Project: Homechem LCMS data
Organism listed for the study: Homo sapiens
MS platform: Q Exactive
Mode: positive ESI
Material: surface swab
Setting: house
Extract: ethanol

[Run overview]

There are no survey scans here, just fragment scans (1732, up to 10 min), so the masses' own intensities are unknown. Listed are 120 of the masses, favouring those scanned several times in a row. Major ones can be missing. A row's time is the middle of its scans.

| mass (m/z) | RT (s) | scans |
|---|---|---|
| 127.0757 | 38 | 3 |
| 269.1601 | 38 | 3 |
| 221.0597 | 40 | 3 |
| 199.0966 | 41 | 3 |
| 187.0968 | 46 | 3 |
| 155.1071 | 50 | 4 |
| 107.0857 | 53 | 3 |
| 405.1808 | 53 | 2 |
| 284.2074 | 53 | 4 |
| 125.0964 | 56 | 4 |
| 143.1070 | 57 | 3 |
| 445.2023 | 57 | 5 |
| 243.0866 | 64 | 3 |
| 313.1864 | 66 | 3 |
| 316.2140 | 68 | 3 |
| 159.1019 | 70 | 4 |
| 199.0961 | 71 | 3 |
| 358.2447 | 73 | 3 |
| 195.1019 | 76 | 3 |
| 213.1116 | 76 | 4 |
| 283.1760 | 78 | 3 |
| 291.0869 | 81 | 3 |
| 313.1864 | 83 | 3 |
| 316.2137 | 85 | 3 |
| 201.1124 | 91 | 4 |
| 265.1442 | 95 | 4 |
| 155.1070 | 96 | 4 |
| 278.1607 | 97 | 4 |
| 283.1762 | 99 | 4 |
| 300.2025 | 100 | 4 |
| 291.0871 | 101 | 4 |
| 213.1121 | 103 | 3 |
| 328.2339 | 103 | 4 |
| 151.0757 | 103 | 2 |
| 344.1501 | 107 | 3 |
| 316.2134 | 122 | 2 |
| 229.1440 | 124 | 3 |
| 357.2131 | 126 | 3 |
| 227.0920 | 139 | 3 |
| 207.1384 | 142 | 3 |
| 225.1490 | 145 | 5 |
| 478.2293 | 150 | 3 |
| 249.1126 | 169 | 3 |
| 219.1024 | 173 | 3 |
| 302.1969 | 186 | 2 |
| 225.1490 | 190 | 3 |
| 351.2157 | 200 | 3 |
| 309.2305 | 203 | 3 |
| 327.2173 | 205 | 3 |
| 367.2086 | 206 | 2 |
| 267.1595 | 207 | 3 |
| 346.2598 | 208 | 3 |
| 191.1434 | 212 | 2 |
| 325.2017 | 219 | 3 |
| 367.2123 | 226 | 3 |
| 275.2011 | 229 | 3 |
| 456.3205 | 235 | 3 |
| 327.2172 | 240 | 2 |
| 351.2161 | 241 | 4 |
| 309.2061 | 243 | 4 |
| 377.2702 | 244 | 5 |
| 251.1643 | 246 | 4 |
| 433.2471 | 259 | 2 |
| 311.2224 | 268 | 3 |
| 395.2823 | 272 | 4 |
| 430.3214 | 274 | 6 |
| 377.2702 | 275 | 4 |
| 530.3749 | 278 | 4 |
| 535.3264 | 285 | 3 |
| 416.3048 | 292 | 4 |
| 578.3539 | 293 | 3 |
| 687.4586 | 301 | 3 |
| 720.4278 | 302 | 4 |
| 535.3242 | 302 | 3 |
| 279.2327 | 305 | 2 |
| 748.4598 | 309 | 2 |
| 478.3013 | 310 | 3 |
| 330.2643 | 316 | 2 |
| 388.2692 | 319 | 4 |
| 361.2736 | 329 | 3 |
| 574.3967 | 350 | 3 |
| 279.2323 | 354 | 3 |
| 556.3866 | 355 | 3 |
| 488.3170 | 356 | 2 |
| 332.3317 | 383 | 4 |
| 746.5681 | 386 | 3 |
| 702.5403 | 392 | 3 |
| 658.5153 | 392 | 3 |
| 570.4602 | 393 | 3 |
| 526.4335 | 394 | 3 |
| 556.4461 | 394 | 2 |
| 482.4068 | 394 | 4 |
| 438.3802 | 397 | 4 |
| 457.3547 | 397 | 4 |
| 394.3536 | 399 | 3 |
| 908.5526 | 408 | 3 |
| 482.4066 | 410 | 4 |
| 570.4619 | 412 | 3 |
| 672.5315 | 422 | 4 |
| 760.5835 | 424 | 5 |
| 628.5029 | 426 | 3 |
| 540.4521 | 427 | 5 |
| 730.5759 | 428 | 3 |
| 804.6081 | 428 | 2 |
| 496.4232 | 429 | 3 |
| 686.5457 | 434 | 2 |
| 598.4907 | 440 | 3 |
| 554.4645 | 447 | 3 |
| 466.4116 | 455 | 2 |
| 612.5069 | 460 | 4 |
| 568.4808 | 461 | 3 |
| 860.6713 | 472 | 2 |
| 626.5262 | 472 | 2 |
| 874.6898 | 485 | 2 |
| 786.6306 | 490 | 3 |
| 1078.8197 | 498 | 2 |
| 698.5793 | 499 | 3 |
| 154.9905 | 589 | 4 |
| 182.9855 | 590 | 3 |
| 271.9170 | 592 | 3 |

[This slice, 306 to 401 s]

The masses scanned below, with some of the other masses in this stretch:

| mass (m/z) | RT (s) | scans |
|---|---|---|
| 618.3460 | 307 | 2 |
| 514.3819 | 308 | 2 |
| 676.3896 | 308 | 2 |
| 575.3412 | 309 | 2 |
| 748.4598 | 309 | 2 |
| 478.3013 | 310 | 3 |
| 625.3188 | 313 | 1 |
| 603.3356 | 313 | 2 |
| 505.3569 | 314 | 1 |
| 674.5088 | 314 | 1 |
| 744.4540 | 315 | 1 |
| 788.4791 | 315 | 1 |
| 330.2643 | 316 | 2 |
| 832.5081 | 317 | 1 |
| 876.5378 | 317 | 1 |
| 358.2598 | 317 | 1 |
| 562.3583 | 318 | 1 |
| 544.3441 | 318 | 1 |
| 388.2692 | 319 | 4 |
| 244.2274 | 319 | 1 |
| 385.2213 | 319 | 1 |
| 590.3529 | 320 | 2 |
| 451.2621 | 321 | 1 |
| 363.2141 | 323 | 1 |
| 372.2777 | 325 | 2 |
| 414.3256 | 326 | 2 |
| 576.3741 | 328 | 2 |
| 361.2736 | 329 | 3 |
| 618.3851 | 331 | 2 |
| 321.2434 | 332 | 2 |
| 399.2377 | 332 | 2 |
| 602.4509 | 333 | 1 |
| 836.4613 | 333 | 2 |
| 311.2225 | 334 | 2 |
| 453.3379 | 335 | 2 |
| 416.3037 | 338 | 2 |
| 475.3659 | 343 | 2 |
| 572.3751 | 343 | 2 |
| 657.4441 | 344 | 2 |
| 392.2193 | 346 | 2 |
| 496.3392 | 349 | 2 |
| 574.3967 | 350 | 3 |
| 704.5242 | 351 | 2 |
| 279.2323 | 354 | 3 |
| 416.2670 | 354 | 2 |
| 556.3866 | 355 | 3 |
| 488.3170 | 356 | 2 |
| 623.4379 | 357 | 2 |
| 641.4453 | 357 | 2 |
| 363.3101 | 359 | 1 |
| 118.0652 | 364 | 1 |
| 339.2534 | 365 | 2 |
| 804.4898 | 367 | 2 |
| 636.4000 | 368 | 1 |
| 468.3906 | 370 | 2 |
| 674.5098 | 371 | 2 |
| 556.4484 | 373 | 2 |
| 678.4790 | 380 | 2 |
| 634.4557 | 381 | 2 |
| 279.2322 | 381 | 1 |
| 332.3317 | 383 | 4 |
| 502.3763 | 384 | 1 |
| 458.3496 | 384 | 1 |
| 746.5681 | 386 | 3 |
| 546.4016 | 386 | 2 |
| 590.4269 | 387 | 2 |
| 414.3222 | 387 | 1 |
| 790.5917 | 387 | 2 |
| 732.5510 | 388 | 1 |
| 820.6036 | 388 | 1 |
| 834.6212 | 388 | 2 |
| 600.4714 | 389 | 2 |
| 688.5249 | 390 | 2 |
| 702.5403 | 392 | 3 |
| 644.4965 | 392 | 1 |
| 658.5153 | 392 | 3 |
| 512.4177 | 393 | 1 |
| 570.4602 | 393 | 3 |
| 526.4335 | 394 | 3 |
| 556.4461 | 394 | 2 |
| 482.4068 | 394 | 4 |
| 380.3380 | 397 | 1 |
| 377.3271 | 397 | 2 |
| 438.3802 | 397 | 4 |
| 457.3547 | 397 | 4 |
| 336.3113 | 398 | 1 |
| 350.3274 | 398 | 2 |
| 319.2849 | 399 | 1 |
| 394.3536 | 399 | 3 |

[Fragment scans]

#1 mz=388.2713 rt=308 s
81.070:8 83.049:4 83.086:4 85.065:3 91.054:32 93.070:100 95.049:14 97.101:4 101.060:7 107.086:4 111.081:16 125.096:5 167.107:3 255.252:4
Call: Tentative composition C20H38NO6+. A better scan would help confirm this.
Peak formulas, by exact mass:
81.070 C6H9+
83.049 C5H7O+
83.086 C6H11+
91.054 C7H7+
93.070 C7H9+
95.049 C6H7O+
97.101 C7H13+
101.060 C5H9O2+
111.081 C7H11O+
125.096 C8H13O+

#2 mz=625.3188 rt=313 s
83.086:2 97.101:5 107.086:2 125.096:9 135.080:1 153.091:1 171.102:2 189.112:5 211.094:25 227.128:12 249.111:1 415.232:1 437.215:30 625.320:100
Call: Tentative composition C30H50NaO12+.
Peak formulas, by exact mass:
83.086 C6H11+
97.101 C7H13+
107.086 C8H11+
125.096 C8H13O+
153.091 C9H13O2+
171.102 C9H15O3+
189.112 C9H17O4+
211.094 C9H16NaO4+
227.128 C12H19O4+
249.111 C12H18NaO4+
437.215 C21H34NaO8+
625.320 C30H50NaO12+ precursor

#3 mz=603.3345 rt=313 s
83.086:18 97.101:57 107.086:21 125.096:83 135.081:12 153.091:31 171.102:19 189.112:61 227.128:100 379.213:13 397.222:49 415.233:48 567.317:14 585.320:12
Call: Low-mass fragments fit 171.102 C9H15O3+, 135.081 C9H11O+, 125.096 C8H13O+, 107.086 C8H11+, 97.101 C7H13+, 83.086 C6H11+. Ranked ion formulas (unconfirmed): C37H47O7+, score 0.10. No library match.

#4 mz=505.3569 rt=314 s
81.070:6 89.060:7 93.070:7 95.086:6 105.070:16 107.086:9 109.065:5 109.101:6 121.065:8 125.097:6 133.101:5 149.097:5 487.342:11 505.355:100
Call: Low-mass fragments fit 149.097 C10H13O+, 133.101 C10H13+, 125.097 C8H13O+, 121.065 C8H9O+, 109.101 C8H13+, 109.065 C7H9O+, 107.086 C8H11+, 105.070 C8H9+, 95.086 C7H11+, 93.070 C7H9+, 89.060 C4H9O2+, 81.070 C6H9+. Possible markers: 89.060 (polyethylene glycol unit). No confident formula. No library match.

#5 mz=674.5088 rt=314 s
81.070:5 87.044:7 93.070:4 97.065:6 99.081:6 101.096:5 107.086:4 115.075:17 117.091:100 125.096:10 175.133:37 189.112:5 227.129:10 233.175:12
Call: [M+NH4]+ of C33H68O12; best candidate, uncertain: PPG (11), CC(O)COC(C)COC(C)COC(C)COC(C)COC(C)COC(C)COC(C)COC(C)COC(C)COC(C)CO. Likely class: Organooxygen compounds.
Ranked candidates for C33H68O12 [M+NH4]+:
PPG (11), CC(O)COC(C)COC(C)COC(C)COC(C)COC(C)COC(C)COC(C)COC(C)COC(C)COC(C)CO: 0.68
something else: 0.32
Peak formulas, by exact mass:
81.070 C6H9+
87.044 C4H7O2+
93.070 C7H9+
97.065 C6H9O+
99.081 C6H11O+
101.096 C6H13O+
107.086 C8H11+
115.075 C6H11O2+
117.091 C6H13O2+
125.096 C8H13O+
175.133 C9H19O3+
189.112 C9H17O4+
227.129 C12H19O4+
233.175 C12H25O4+

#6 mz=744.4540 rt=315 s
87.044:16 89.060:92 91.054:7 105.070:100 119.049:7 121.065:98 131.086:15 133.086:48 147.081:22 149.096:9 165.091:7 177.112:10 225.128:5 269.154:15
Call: C38H66NO13+; most likely C38H62O13 as [M+NH4]+. No structure assigned.
Peak formulas, by exact mass:
87.044 C4H7O2+
89.060 C4H9O2+
91.054 C7H7+
105.070 C8H9+
119.049 C8H7O+
121.065 C8H9O+
131.086 C10H11+
133.086 C6H13O3+
147.081 C10H11O+
149.096 C10H13O+
165.091 C10H13O2+
177.112 C8H17O4+
225.128 C16H17O+
269.154 C18H21O2+

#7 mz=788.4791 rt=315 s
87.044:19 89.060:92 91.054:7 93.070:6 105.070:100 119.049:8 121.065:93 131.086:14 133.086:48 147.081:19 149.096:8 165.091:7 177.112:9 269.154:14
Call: C40H70NO14+; most likely C40H66O14 as [M+NH4]+. No structure assigned.
Peak formulas, by exact mass:
87.044 C4H7O2+
89.060 C4H9O2+
91.054 C7H7+
93.070 C7H9+
105.070 C8H9+
119.049 C8H7O+
121.065 C8H9O+
131.086 C10H11+
133.086 C6H13O3+
147.081 C10H11O+
149.096 C10H13O+
165.091 C10H13O2+
177.112 C8H17O4+
269.154 C18H21O2+

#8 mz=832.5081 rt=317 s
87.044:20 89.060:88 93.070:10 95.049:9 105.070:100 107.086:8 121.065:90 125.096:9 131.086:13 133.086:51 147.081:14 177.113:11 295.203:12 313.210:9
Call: Tentative composition C42H74NO15+.
Peak formulas, by exact mass:
87.044 C4H7O2+
89.060 C4H9O2+
93.070 C7H9+
95.049 C6H7O+
105.070 C8H9+
107.086 C8H11+
121.065 C8H9O+
125.096 C8H13O+
131.086 C10H11+
133.086 C6H13O3+
147.081 C10H11O+
177.113 C8H17O4+

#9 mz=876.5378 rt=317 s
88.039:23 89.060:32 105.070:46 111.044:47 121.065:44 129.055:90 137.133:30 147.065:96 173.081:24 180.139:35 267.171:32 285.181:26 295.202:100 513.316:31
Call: Tentative composition C44H78NO16+. A better scan would help confirm this.
Peak formulas, by exact mass:
89.060 C4H9O2+
105.070 C8H9+
111.044 C6H7O2+
121.065 C8H9O+
129.055 C6H9O3+
137.133 C10H17+
147.065 C6H11O4+
173.081 C8H13O4+
180.139 C11H18NO+

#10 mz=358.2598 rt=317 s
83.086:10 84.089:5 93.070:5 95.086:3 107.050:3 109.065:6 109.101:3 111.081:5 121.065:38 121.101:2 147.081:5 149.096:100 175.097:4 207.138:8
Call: Tentative composition C19H36NO5+. This ion alone may not settle the call.
Peak formulas, by exact mass:
83.086 C6H11+
93.070 C7H9+
109.065 C7H9O+
111.081 C7H11O+
121.065 C8H9O+
147.081 C10H11O+
149.096 C10H13O+

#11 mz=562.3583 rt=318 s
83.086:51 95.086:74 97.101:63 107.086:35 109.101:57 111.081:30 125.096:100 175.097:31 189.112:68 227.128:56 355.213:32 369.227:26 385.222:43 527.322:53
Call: Losses from the precursor: H2O + NH3 to 527.322. Low-mass fragments fit 125.096 C8H13O+, 111.081 C7H11O+, 109.101 C8H13+, 107.086 C8H11+, 97.101 C7H13+, 95.086 C7H11+, 83.086 C6H11+. Ranked ion formulas (unconfirmed): C28H52NO10+, score 0.39. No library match.

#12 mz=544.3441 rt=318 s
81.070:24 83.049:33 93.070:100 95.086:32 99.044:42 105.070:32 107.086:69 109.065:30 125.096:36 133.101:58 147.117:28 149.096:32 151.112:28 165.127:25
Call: Ranked ion formulas (unconfirmed): C35H46NO4+, score 0.62. Assuming C35H46NO4+: fragment formulas: 165.127 C11H17O+, 151.112 C10H15O+, 149.096 C10H13O+, 147.117 C11H15+, 133.101 C10H13+, 125.096 C8H13O+, 109.065 C7H9O+, 107.086 C8H11+, 105.070 C8H9+, 99.044 C5H7O2+, 95.086 C7H11+, 93.070 C7H9+, 83.049 C5H7O+, 81.070 C6H9+. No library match.

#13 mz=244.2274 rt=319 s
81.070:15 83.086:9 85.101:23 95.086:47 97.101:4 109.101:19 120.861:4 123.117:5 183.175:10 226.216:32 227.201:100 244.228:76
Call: [M+H]+ of C14H29NO2; a weak lead is N-lauroylethanolamine, CCCCCCCCCCCC(=O)NCCO or something close to it. Likely class: Organonitrogen compounds.
Peak formulas, by exact mass:
81.070 C6H9+
83.086 C6H11+
85.101 C6H13+
95.086 C7H11+
109.101 C8H13+
123.117 C9H15+
183.175 C12H23O+ loss of C2H7NO
226.216 C14H28NO+ loss of H2O
227.201 C14H27O2+ loss of NH3
244.228 C14H30NO2+ precursor

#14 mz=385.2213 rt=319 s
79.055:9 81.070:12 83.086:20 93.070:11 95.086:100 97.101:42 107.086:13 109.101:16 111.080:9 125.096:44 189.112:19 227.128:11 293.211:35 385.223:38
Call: Tentative composition C18H34NaO7+. This ion alone may not settle the call.
Peak formulas, by exact mass:
79.055 C6H7+
81.070 C6H9+
83.086 C6H11+
93.070 C7H9+
95.086 C7H11+
97.101 C7H13+
107.086 C8H11+
109.101 C8H13+
111.080 C7H11O+
125.096 C8H13O+
189.112 C9H17O4+
227.128 C12H19O4+
293.211 C18H29O3+
385.223 C18H34NaO7+ precursor

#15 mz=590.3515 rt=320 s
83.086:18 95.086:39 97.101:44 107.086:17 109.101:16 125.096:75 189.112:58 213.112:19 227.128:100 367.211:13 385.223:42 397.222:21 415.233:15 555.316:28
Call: Low-mass fragments fit 125.096 C8H13O+, 109.101 C8H13+, 107.086 C8H11+, 97.101 C7H13+, 95.086 C7H11+, 83.086 C6H11+. No confident formula. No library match.

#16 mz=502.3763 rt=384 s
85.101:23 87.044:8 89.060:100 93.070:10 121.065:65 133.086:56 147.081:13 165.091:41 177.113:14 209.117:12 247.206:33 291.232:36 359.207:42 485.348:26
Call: C27H52NO7+; most likely C27H48O7 as [M+NH4]+. No structure assigned. Likely class: Benzene and substituted derivatives.
Ranked candidates for C27H48O7 [M+NH4]+:
CCCCCCC(C)(C)c1ccc(OCCOCCOCCOCCOCCOCCO)cc1: 0.21
CCCCCCCCCc1ccc(OCCOCCOCCOCCOCCOCCO)cc1: 0.14
something else: 0.65
Peak formulas, by exact mass:
85.101 C6H13+
87.044 C4H7O2+
93.070 C7H9+
121.065 C8H9O+
147.081 C10H11O+
165.091 C10H13O2+
209.117 C12H17O3+
247.206 C17H27O+
359.207 C18H31O7+
485.348 C27H49O7+ loss of NH3

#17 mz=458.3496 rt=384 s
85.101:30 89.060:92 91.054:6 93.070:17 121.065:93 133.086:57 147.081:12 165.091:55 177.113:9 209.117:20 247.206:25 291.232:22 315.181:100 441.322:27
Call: C25H48NO6+; most likely C25H44O6 as [M+NH4]+. No structure assigned. Likely class: Benzene and substituted derivatives.
Ranked candidates for C25H44O6 [M+NH4]+:
CCCCCCC(C)(C)c1ccc(OCCOCCOCCOCCOCCO)cc1: 0.28
CCCCCCCCCc1ccc(OCCOCCOCCOCCOCCO)cc1: 0.14
something else: 0.58
Peak formulas, by exact mass:
85.101 C6H13+
91.054 C7H7+
93.070 C7H9+
121.065 C8H9O+
147.081 C10H11O+
165.091 C10H13O2+
209.117 C12H17O3+
247.206 C17H27O+
315.181 C16H27O6+
441.322 C25H45O6+ loss of NH3

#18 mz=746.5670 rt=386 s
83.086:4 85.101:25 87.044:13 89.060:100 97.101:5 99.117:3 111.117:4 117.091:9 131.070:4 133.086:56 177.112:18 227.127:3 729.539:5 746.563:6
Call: [M+NH4]+ of C37H76O13; a weak lead is CCCCCCCCCCCCCOCCOCCOCCOCCOCCOCCOCCOCCOCCOCCOCCOCCO or something close to it.
Ranked candidates for C37H76O13 [M+NH4]+:
CCCCCCCCCCCCCOCCOCCOCCOCCOCCOCCOCCOCCOCCOCCOCCOCCO: 0.37
CC(C)CCCCCCCCCCOCCOCCOCCOCCOCCOCCOCCOCCOCCOCCOCCOCCO: 0.04
something else: 0.59
Peak formulas, by exact mass:
83.086 C6H11+
85.101 C6H13+
87.044 C4H7O2+
89.060 C4H9O2+
97.101 C7H13+
111.117 C8H15+
117.091 C6H13O2+
133.086 C6H13O3+
177.112 C8H17O4+
729.539 C37H77O13+ loss of NH3
746.563 C37H80NO13+ precursor

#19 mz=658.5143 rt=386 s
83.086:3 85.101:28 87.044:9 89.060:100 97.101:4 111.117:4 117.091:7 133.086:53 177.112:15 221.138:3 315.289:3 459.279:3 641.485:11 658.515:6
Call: [M+NH4]+ of C33H68O11; a weak lead is C13-Alcohol-10-ethoxylate, CCCCCCCCCCCCCOCCOCCOCCOCCOCCOCCOCCOCCOCCOCCO or something close to it. Likely class: Organooxygen compounds.
Ranked candidates for C33H68O11 [M+NH4]+:
C13-Alcohol-10-ethoxylate, CCCCCCCCCCCCCOCCOCCOCCOCCOCCOCCOCCOCCOCCOCCO: 0.41
CC(C)CCCCCCCCCCOCCOCCOCCOCCOCCOCCOCCOCCOCCOCCO: 0.05
something else: 0.54
Peak formulas, by exact mass:
85.101 C6H13+
87.044 C4H7O2+
89.060 C4H9O2+
111.117 C8H15+
117.091 C6H13O2+
133.086 C6H13O3+
177.112 C8H17O4+
641.485 C33H69O11+ loss of NH3
658.515 C33H72NO11+ precursor

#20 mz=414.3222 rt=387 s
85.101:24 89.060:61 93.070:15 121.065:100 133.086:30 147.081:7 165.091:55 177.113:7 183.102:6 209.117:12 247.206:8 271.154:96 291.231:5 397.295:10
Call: C23H44NO5+; most likely C23H40O5 as [M+NH4]+. No structure assigned.
Peak formulas, by exact mass:
85.101 C6H13+
93.070 C7H9+
121.065 C8H9O+
147.081 C10H11O+
165.091 C10H13O2+
183.102 C10H15O3+
209.117 C12H17O3+
271.154 C14H23O5+
397.295 C23H41O5+ loss of NH3

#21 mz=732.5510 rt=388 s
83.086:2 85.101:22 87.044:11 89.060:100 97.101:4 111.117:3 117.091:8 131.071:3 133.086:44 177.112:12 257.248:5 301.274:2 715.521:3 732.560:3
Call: [M+NH4]+ of C36H74O13; a weak lead is CCCCCCCCCCCCOCCOCCOCCOCCOCCOCCOCCOCCOCCOCCOCCOCCO or something close to it. Likely class: Organooxygen compounds.
Peak formulas, by exact mass:
85.101 C6H13+
87.044 C4H7O2+
89.060 C4H9O2+
97.101 C7H13+
117.091 C6H13O2+
133.086 C6H13O3+
177.112 C8H17O4+
257.248 C16H33O2+

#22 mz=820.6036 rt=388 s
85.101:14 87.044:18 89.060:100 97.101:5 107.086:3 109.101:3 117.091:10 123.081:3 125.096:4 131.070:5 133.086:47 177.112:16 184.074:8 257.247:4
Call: [M+NH4]+ of C40H82O15; a weak lead is CCCCCCCCCCCCOCCOCCOCCOCCOCCOCCOCCOCCOCCOCCOCCOCCOCCOCCO or something close to it. Likely class: Organooxygen compounds.
Peak formulas, by exact mass:
85.101 C6H13+
87.044 C4H7O2+
89.060 C4H9O2+
97.101 C7H13+
117.091 C6H13O2+
131.070 C6H11O3+
133.086 C6H13O3+
177.112 C8H17O4+

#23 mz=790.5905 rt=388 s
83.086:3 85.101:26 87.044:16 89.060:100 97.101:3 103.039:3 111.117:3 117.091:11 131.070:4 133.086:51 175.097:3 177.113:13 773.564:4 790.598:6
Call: C39H84NO14+; most likely C39H80O14 as [M+NH4]+. No structure assigned.
Ranked candidates for C39H80O14 [M+NH4]+:
CCCCCCCCCCCCCOCCOCCOCCOCCOCCOCCOCCOCCOCCOCCOCCOCCOCCO: 0.45
CC(C)CCCCCCCCCCOCCOCCOCCOCCOCCOCCOCCOCCOCCOCCOCCOCCOCCO: 0.05
something else: 0.50
Peak formulas, by exact mass:
85.101 C6H13+
87.044 C4H7O2+
89.060 C4H9O2+
117.091 C6H13O2+
131.070 C6H11O3+
133.086 C6H13O3+
177.113 C8H17O4+
790.598 C39H84NO14+ precursor

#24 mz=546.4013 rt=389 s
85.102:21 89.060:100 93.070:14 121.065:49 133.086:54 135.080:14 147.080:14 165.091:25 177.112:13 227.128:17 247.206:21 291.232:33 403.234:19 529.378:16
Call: [M+NH4]+ of C29H52O8; a weak lead is CCCCCCCCCc1ccc(OCCOCCOCCOCCOCCOCCOCCO)cc1 or something close to it.
Ranked candidates for C29H52O8 [M+NH4]+:
CCCCCCCCCc1ccc(OCCOCCOCCOCCOCCOCCOCCO)cc1: 0.23
CCCCCCC(C)(C)c1ccc(OCCOCCOCCOCCOCCOCCOCCO)cc1: 0.11
CCCCCCCCCc1ccccc1OCCOCCOCCOCCOCCOCCOCCO: 0.05
CCC(C)CCC(CC)c1ccc(OCCOCCOCCOCCOCCOCCOCCO)cc1: 0.04
something else: 0.57
Peak formulas, by exact mass:
85.102 C6H13+
93.070 C7H9+
121.065 C8H9O+
135.080 C9H11O+
147.080 C10H11O+
165.091 C10H13O2+
227.128 C12H19O4+
247.206 C17H27O+
291.232 C19H31O2+
403.234 C20H35O8+

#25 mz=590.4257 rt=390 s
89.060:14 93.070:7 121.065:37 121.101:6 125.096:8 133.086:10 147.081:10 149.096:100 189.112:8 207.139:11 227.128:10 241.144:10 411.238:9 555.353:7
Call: Tentative composition C31H60NO9+. A better scan would help confirm this.
Ranked candidates for C31H56O9 [M+NH4]+:
CCCCCCCCCc1ccc(OCCOCCOCCOCCOCCOCCOCCOCCO)cc1: 0.14
CCCCCCCCCc1ccccc1OCCOCCOCCOCCOCCOCCOCCOCCO: 0.03
something else: 0.83
Peak formulas, by exact mass:
93.070 C7H9+
121.065 C8H9O+
121.101 C9H13+
125.096 C8H13O+
147.081 C10H11O+
149.096 C10H13O+
189.112 C9H17O4+
207.139 C13H19O2+
227.128 C12H19O4+
241.144 C13H21O4+

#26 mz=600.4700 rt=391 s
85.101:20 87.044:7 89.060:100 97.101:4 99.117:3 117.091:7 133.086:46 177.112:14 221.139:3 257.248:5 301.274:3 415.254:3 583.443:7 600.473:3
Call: [M+NH4]+ of C30H62O10; a weak lead is CCCCCCCCCCOCC(C)OCC(C)OCCOCCOCCOCCOCCOCCOCCO or something close to it. Likely class: Organooxygen compounds.
Peak formulas, by exact mass:
85.101 C6H13+
87.044 C4H7O2+
89.060 C4H9O2+
117.091 C6H13O2+
133.086 C6H13O3+
177.112 C8H17O4+
257.248 C16H33O2+
583.443 C30H63O10+ loss of NH3
600.473 C30H66NO10+ precursor

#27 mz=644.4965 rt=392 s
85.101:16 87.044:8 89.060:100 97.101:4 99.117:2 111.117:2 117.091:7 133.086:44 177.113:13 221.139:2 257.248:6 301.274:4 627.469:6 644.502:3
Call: [M+NH4]+ of C32H66O11; a weak lead is CCCCCCCCCCCCOCCOCCOCCOCCOCCOCCOCCOCCOCCOCCO or something close to it. Likely class: Organooxygen compounds.
Peak formulas, by exact mass:
85.101 C6H13+
87.044 C4H7O2+
89.060 C4H9O2+
117.091 C6H13O2+
133.086 C6H13O3+
177.113 C8H17O4+
257.248 C16H33O2+
627.469 C32H67O11+ loss of NH3
644.502 C32H70NO11+ precursor

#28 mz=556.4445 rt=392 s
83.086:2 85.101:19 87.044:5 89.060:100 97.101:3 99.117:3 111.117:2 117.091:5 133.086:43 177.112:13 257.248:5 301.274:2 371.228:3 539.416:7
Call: [M+NH4]+ of C28H58O9; a weak lead is Octaethylene glycol monododecyl ether, CCCCCCCCCCCCOCCOCCOCCOCCOCCOCCOCCOCCO or something close to it. Likely class: Organooxygen compounds.
Peak formulas, by exact mass:
85.101 C6H13+
87.044 C4H7O2+
89.060 C4H9O2+
117.091 C6H13O2+
133.086 C6H13O3+
177.112 C8H17O4+
257.248 C16H33O2+
539.416 C28H59O9+ loss of NH3

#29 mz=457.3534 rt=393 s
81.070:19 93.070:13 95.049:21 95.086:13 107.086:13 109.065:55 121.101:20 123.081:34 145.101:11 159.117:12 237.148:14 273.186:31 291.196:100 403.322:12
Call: Losses from the precursor: 3 H2O to 403.322. Ranked ion formulas (unconfirmed): C26H49O6+, score 0.61. The first would be C26H48O6 as [M+H]+. Assuming C26H49O6+: fragments: 403.322 C26H43O3+, 237.148 C14H21O3+, 159.117 C12H15+, 145.101 C11H13+, 123.081 C8H11O+, 121.101 C9H13+, 109.065 C7H9O+, 107.086 C8H11+, 95.086 C7H11+, 95.049 C6H7O+, 93.070 C7H9+, 81.070 C6H9+. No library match.

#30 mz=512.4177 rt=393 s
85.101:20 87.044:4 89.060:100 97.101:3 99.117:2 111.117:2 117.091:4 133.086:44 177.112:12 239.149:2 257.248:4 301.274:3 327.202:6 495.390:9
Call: [M+NH4]+ of C26H54O8; probably Dodecylheptaglycol, CCCCCCCCCCCCOCCOCCOCCOCCOCCOCCOCCO or a near isomer. Likely class: Organooxygen compounds.
Peak formulas, by exact mass:
85.101 C6H13+
89.060 C4H9O2+
117.091 C6H13O2+
133.086 C6H13O3+
177.112 C8H17O4+
257.248 C16H33O2+
327.202 C14H31O8+
495.390 C26H55O8+ loss of NH3

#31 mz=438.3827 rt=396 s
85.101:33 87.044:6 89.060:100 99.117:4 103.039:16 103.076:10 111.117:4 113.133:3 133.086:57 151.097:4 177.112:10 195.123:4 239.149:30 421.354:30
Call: Low-mass fragments fit 133.086 C6H13O3+, 103.076 C5H11O2+, 103.039 C4H7O3+, 89.060 C4H9O2+, 87.044 C4H7O2+, 85.101 C6H13+. Possible markers: 133.086 (polyethylene glycol unit), 89.060 (polyethylene glycol unit). No confident formula. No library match.

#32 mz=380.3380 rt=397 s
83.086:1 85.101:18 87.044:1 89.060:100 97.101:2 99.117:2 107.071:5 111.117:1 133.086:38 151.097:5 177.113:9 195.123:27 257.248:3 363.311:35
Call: [M+NH4]+ of C20H42O5; probably 3,6,9,12-Tetraoxatetracosan-1-ol, CCCCCCCCCCCCOCCOCCOCCOCCO or a near isomer. Likely class: Organooxygen compounds.
Peak formulas, by exact mass:
85.101 C6H13+
107.071 C4H11O3+
151.097 C6H15O4+
195.123 C8H19O5+
363.311 C20H43O5+ loss of NH3

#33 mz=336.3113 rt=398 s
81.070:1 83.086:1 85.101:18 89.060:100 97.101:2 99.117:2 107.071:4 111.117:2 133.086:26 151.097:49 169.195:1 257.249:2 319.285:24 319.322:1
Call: [M+NH4]+ of C18H38O4; probably Triethylene Glycol Monododecyl Ether, CCCCCCCCCCCCOCCOCCOCCO or a near isomer. Likely class: Organooxygen compounds.
Peak formulas, by exact mass:
85.101 C6H13+
107.071 C4H11O3+
151.097 C6H15O4+
319.285 C18H39O4+ loss of NH3

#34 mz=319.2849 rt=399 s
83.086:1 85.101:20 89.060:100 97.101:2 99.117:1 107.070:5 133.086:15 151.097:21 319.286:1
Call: Elutes with scan 33, and the two masses fit one molecule, C18H38O4, as [M+NH4]+ there and [M+H]+ here. [M+H]+ of Triethylene Glycol Monododecyl Ether (C18H38O4); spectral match. CCCCCCCCCCCCOCCOCCOCCO Chain, branch and double-bond positions are not determined.
Peak formulas, by exact mass:
85.101 C6H13+
97.101 C7H13+
99.117 C7H15+
107.070 C4H11O3+
151.097 C6H15O4+
319.286 C18H39O4+ precursor

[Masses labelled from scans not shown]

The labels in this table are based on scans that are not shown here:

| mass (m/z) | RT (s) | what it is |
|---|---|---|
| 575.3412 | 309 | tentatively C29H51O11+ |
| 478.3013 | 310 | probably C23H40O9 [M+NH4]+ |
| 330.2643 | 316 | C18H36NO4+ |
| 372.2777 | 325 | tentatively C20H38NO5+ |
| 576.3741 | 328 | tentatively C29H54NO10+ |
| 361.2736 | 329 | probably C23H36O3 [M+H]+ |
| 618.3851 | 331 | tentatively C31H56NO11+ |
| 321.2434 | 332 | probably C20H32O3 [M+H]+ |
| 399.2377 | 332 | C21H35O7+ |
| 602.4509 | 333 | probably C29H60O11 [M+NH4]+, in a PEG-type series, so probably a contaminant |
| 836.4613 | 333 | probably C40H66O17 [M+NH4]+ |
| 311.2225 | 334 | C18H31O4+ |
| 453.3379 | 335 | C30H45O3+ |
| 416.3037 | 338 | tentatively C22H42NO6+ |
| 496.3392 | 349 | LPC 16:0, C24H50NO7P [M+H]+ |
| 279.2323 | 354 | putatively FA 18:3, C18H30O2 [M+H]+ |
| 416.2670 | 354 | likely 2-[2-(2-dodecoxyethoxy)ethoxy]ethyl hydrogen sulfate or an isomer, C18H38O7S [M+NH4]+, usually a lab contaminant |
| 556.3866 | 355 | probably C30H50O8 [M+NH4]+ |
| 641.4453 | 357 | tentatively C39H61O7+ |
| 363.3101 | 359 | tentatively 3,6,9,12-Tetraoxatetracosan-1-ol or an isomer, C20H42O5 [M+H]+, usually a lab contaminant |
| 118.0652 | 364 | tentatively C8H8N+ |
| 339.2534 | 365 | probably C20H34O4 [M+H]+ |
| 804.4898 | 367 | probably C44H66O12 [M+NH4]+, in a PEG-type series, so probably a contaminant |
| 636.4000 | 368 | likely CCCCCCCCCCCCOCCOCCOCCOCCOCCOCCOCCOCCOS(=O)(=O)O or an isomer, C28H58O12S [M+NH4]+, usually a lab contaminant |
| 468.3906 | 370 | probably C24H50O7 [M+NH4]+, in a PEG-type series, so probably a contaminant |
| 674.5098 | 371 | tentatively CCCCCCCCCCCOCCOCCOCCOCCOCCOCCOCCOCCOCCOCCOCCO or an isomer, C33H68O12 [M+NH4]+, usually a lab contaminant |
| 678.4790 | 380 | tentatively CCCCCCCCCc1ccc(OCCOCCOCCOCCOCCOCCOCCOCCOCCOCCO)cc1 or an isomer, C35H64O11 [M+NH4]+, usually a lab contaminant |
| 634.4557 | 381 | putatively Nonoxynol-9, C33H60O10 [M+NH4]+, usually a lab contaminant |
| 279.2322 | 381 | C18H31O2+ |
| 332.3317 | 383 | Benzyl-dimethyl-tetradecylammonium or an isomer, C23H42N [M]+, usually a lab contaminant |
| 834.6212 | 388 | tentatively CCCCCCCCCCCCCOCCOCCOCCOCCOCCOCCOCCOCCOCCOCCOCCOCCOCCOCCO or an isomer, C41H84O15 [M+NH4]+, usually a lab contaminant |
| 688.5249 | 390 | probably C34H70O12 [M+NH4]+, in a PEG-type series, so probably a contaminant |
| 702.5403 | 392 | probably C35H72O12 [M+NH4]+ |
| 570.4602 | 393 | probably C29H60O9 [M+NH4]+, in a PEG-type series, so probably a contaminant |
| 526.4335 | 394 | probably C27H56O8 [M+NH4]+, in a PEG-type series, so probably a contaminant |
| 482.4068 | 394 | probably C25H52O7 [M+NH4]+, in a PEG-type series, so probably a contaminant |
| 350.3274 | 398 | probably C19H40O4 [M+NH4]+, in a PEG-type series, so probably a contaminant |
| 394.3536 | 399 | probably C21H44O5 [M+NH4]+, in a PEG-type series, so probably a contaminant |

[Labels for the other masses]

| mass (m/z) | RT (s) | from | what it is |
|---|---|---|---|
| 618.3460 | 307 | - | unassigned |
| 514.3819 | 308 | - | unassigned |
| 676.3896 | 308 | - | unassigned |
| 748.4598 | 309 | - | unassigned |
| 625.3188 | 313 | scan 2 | tentatively C30H50NaO12+ |
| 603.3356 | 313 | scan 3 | unassigned |
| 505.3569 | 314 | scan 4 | unassigned |
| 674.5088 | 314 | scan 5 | tentatively PPG (11), C33H68O12 [M+NH4]+, usually a lab contaminant |
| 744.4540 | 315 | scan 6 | probably C38H62O13 [M+NH4]+, in a PEG-type series, so probably a contaminant |
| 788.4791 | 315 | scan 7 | probably C40H66O14 [M+NH4]+, in a PEG-type series, so probably a contaminant |
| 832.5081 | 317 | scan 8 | tentatively C42H74NO15+, in a PEG-type series, so probably a contaminant |
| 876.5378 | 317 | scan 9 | tentatively C44H78NO16+ |
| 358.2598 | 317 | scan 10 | tentatively C19H36NO5+ |
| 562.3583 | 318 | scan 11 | unassigned |
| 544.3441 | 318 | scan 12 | unassigned |
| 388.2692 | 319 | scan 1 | tentatively C20H38NO6+ |
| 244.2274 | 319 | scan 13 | tentatively N-lauroylethanolamine or an isomer, C14H29NO2 [M+H]+ |
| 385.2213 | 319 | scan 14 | tentatively C18H34NaO7+ |
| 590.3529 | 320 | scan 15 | unassigned |
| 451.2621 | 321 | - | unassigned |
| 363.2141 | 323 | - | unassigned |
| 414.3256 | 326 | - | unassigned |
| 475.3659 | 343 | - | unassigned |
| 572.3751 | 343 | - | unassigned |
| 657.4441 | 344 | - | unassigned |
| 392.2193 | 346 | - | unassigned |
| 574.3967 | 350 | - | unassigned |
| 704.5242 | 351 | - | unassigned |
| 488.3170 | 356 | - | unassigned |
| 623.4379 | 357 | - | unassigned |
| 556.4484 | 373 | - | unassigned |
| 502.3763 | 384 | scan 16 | probably C27H48O7 [M+NH4]+, in a PEG-type series, so probably a contaminant |
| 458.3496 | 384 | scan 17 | probably C25H44O6 [M+NH4]+, in a PEG-type series, so probably a contaminant |
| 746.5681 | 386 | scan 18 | tentatively CCCCCCCCCCCCCOCCOCCOCCOCCOCCOCCOCCOCCOCCOCCOCCOCCO or an isomer, C37H76O13 [M+NH4]+, usually a lab contaminant |
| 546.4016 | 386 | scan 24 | tentatively CCCCCCCCCc1ccc(OCCOCCOCCOCCOCCOCCOCCO)cc1 or an isomer, C29H52O8 [M+NH4]+, usually a lab contaminant |
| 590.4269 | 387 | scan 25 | tentatively C31H60NO9+, in a PEG-type series, so probably a contaminant |
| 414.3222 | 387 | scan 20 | probably C23H40O5 [M+NH4]+, in a PEG-type series, so probably a contaminant |
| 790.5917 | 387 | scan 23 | probably C39H80O14 [M+NH4]+ |
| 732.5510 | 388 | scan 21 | tentatively CCCCCCCCCCCCOCCOCCOCCOCCOCCOCCOCCOCCOCCOCCOCCOCCO or an isomer, C36H74O13 [M+NH4]+, usually a lab contaminant |
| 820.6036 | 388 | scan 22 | tentatively CCCCCCCCCCCCOCCOCCOCCOCCOCCOCCOCCOCCOCCOCCOCCOCCOCCOCCO or an isomer, C40H82O15 [M+NH4]+, usually a lab contaminant |
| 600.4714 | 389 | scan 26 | tentatively CCCCCCCCCCOCC(C)OCC(C)OCCOCCOCCOCCOCCOCCOCCO or an isomer, C30H62O10 [M+NH4]+, usually a lab contaminant |
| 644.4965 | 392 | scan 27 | tentatively CCCCCCCCCCCCOCCOCCOCCOCCOCCOCCOCCOCCOCCOCCO or an isomer, C32H66O11 [M+NH4]+, usually a lab contaminant |
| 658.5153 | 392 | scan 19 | tentatively C13-Alcohol-10-ethoxylate or an isomer, C33H68O11 [M+NH4]+, usually a lab contaminant |
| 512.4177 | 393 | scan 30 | likely Dodecylheptaglycol or an isomer, C26H54O8 [M+NH4]+, usually a lab contaminant |
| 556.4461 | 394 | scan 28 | tentatively Octaethylene glycol monododecyl ether or an isomer, C28H58O9 [M+NH4]+, usually a lab contaminant |
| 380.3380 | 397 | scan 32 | likely 3,6,9,12-Tetraoxatetracosan-1-ol or an isomer, C20H42O5 [M+NH4]+, usually a lab contaminant |
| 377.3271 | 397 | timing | probably [M+H]+ of the molecule that gives 394.3536 (C21H44O5), in a PEG-type series, so probably a contaminant |
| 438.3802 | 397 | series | likely an ethoxylated polymer, one of a series 44.026 Da apart in neutral mass |
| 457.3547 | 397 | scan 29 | unassigned |
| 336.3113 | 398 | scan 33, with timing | probably [M+NH4]+ of the molecule that gives 319.2849 (putatively Triethylene Glycol Monododecyl Ether or an isomer), usually a lab contaminant |
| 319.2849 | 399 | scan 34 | putatively Triethylene Glycol Monododecyl Ether or an isomer, C18H38O4 [M+H]+, usually a lab contaminant |

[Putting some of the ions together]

- At 399 s, 2 masses probably come from one molecule, putatively Triethylene Glycol Monododecyl Ether or an isomer (C18H38O4), usually a lab contaminant: 319.2849 [M+H]+ and 336.3113 [M+NH4]+.
- At 399 s, 2 masses probably come from one molecule, C21H44O5, in a PEG-type series, so probably a contaminant: 394.3536 [M+NH4]+ and 377.3271 [M+H]+.